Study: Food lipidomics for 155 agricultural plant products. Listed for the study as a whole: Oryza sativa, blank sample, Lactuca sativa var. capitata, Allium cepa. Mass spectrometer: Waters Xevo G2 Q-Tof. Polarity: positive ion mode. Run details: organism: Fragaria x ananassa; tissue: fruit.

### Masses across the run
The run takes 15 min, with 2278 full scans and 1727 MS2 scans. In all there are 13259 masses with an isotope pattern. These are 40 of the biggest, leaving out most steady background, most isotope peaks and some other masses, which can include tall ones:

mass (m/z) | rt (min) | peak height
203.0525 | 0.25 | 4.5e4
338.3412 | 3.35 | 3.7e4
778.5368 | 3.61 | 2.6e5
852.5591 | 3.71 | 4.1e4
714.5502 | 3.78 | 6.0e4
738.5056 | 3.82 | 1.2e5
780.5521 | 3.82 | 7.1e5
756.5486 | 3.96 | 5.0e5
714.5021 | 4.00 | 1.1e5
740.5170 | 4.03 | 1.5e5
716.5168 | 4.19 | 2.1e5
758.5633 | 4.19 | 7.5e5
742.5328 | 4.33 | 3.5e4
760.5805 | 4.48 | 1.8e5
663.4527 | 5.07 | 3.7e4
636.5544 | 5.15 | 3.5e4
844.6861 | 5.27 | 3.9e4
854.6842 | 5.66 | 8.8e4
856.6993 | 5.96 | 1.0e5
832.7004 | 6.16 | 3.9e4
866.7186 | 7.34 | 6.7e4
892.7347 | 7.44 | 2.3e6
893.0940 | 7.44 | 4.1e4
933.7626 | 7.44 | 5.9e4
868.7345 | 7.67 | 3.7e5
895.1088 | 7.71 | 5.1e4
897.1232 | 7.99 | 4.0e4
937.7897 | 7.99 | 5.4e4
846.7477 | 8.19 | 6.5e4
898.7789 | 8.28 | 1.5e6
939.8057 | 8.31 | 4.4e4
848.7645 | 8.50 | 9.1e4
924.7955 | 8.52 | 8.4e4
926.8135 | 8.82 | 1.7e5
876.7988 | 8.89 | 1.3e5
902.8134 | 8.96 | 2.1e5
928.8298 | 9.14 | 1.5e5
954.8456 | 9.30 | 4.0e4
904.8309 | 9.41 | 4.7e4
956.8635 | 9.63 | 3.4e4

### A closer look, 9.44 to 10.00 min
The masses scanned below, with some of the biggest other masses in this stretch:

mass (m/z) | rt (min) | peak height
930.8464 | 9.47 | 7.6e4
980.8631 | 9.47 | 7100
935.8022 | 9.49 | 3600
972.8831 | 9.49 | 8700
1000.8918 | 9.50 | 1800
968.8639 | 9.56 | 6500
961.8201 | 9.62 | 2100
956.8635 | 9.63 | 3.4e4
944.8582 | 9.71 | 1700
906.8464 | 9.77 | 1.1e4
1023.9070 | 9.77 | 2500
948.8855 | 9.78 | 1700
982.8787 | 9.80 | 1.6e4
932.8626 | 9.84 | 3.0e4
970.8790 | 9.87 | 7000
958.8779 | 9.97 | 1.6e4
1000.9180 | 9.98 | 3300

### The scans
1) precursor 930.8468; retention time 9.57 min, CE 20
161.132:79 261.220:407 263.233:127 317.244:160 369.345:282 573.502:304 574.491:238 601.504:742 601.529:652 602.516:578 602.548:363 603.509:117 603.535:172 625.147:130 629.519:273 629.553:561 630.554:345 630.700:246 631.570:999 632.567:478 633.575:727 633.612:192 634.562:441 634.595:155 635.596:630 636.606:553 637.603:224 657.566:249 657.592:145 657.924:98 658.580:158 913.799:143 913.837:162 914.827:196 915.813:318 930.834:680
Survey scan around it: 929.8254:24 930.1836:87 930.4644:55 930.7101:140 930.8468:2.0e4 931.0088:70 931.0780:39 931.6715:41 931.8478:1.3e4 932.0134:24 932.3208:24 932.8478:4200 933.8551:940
Best ion formula, uncertain: C59H112NO6+.
Peak formulas, by exact mass:
161.132 = C12H17+
261.220 = C18H29O+
317.244 = C21H33O2+
573.502 = C34H69O6+
602.516 = C38H68NO4+
602.548 = C39H72NO3+
603.535 = C39H71O4+
629.553 = C41H73O4+
631.570 = C41H75O4+
632.567 = C40H74NO4+
633.575 = C41H77O4+
633.612 = C42H81O3+
635.596 = C41H79O4+
658.580 = C42H76NO4+

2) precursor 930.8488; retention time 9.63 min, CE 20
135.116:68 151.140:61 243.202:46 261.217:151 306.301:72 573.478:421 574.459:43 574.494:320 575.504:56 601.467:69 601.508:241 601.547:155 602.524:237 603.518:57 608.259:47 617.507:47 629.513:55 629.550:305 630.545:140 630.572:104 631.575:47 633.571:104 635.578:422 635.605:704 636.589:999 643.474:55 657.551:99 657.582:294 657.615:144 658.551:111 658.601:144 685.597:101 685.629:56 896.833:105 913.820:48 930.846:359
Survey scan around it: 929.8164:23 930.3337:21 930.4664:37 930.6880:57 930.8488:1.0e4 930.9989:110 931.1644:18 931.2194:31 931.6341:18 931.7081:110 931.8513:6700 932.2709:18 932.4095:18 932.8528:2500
Best ion formula, uncertain: C59H112NO6+. Class: Glycerolipids.
Peak formulas, by exact mass:
135.116 = C10H15+
575.504 = C37H67O4+
601.547 = C36H73O6+
617.507 = C39H69O5+
629.550 = C41H73O4+
630.545 = C40H72NO4+
630.572 = C37H76NO6+
635.605 = C41H79O4+
636.589 = C40H78NO4+
657.582 = C43H77O4+
657.615 = C44H81O3+
658.601 = C39H80NO6+
685.629 = C42H85O6+
913.820 = C59H109O6+ loss of NH3
930.846 = C59H112NO6+ (precursor)

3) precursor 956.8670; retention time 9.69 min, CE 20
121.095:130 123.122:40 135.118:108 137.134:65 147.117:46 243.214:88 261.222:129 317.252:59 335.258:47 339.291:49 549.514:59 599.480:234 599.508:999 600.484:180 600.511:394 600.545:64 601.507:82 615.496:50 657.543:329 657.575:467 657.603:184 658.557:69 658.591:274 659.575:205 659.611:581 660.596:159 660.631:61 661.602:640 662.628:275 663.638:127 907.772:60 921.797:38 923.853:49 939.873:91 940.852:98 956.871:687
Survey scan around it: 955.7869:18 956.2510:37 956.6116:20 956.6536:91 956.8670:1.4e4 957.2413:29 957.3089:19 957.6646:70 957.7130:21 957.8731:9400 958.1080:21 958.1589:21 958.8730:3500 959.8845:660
Best ion formula, uncertain: C61H114NO6+. Class: Glycerolipids.
Peak formulas, by exact mass:
135.118 = C10H15+
137.134 = C10H17+
147.117 = C11H15+
261.222 = C18H29O+
335.258 = C21H35O3+
339.291 = C21H39O3+
599.508 = C39H67O4+
615.496 = C39H67O5+
657.543 = C42H73O5+
657.575 = C43H77O4+
657.603 = C40H81O6+
659.611 = C40H83O6+
660.596 = C42H78NO4+
660.631 = C43H82NO3+
663.638 = C47H83O+
956.871 = C61H114NO6+ (precursor)

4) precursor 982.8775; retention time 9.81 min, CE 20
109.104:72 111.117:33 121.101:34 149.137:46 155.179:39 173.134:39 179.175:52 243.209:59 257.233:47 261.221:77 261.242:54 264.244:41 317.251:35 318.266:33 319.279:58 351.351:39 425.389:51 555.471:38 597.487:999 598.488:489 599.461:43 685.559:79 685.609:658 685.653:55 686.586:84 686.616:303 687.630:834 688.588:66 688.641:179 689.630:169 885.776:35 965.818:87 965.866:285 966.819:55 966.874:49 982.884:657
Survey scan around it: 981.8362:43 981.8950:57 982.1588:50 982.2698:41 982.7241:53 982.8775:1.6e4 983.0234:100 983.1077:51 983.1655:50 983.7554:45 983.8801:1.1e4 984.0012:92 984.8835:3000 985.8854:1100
Composition C63H116NO6+; not identified further. Class: Glycerolipids. A better scan would help confirm this.
Peak formulas, by exact mass:
243.209 = C18H27+
261.221 = C18H29O+
261.242 = C15H33O3+
597.487 = C39H65O4+
599.461 = C38H63O5+
685.609 = C45H81O4+
685.653 = C46H85O3+
686.616 = C44H80NO4+
687.630 = C45H83O4+
688.588 = C43H78NO5+
688.641 = C41H86NO6+
982.884 = C63H116NO6+ (precursor)

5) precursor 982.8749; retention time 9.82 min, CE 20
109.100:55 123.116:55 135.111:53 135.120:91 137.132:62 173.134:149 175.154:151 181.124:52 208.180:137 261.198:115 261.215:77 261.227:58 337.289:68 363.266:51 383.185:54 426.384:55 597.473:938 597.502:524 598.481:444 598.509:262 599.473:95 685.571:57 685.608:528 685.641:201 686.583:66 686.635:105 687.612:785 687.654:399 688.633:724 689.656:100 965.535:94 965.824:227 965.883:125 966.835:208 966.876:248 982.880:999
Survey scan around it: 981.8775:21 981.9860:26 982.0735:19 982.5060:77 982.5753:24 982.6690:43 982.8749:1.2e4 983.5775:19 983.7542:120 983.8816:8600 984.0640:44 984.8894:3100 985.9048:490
Best ion formula, uncertain: C63H116NO6+. Class: Glycerolipids.
Peak formulas, by exact mass:
109.100 = C8H13+
123.116 = C9H15+
137.132 = C10H17+
173.134 = C13H17+
181.124 = C11H17O2+
337.289 = C25H37+
363.266 = C26H35O+
597.502 = C36H69O6+
598.481 = C38H64NO4+
598.509 = C35H68NO6+
599.473 = C38H63O5+
685.571 = C44H77O5+
685.608 = C45H81O4+
686.635 = C41H84NO6+
687.654 = C42H87O6+
982.880 = C63H116NO6+ (precursor)

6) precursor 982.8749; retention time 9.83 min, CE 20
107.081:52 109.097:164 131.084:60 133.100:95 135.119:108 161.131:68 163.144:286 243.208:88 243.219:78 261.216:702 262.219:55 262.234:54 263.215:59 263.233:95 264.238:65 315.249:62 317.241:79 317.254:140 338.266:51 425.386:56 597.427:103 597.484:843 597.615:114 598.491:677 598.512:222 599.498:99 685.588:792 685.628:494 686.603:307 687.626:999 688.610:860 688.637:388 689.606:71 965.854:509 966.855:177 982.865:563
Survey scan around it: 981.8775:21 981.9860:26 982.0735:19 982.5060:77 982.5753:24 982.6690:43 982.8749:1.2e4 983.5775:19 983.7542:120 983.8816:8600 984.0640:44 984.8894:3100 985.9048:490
Losses from the precursor: NH3 to 965.854. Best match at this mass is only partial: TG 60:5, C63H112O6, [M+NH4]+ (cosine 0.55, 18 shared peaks). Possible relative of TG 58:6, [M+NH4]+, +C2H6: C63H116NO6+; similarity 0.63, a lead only.

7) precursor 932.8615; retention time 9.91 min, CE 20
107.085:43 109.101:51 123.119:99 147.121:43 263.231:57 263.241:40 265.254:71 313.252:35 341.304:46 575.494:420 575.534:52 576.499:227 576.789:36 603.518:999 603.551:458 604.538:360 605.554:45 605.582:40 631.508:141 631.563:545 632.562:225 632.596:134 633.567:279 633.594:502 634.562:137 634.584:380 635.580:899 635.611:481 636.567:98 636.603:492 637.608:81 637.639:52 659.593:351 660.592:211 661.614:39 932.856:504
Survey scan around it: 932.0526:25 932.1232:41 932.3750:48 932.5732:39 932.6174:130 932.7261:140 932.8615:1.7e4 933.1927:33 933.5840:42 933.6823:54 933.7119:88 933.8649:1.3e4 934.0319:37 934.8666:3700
Best ion formula, uncertain: C59H114NO6+. Class: Glycerolipids.
Peak formulas, by exact mass:
107.085 = C8H11+
109.101 = C8H13+
265.254 = C18H33O+
341.304 = C21H41O3+
575.534 = C38H71O3+
576.499 = C36H66NO4+
603.551 = C36H75O6+
605.582 = C40H77O3+
631.563 = C41H75O4+
632.562 = C40H74NO4+
632.596 = C41H78NO3+
634.584 = C40H76NO4+
659.593 = C43H79O4+
660.592 = C42H78NO4+
932.856 = C59H114NO6+ (precursor)

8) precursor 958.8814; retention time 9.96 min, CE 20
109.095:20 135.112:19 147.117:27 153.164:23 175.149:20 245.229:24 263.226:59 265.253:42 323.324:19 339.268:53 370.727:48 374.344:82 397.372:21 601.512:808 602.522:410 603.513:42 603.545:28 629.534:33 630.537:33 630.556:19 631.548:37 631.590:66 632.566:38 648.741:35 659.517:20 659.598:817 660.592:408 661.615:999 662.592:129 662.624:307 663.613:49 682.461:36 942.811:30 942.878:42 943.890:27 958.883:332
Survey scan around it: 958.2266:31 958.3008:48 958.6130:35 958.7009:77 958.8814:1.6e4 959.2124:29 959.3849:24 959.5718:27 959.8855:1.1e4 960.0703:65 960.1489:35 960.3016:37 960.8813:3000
Composition C61H116NO6+; not identified further. Class: Glycerolipids.
Peak formulas, by exact mass:
265.253 = C18H33O+
339.268 = C24H35O+
374.344 = C25H44NO+
601.512 = C39H69O4+
631.590 = C38H79O6+
659.598 = C43H79O4+
660.592 = C42H78NO4+
661.615 = C43H81O4+
958.883 = C61H116NO6+ (precursor)

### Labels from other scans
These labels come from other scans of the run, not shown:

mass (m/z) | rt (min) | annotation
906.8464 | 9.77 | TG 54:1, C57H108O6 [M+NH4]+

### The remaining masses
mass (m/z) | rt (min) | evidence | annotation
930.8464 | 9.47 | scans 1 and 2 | tentatively C59H112NO6+
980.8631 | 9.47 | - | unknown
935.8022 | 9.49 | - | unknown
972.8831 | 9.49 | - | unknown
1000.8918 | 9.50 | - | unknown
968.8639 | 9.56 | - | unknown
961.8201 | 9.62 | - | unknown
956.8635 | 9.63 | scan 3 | tentatively C61H114NO6+
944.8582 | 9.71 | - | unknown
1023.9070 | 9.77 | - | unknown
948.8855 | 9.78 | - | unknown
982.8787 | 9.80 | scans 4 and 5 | probably C63H116NO6+
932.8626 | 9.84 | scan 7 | tentatively C59H114NO6+
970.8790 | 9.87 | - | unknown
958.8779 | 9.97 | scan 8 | C61H116NO6+
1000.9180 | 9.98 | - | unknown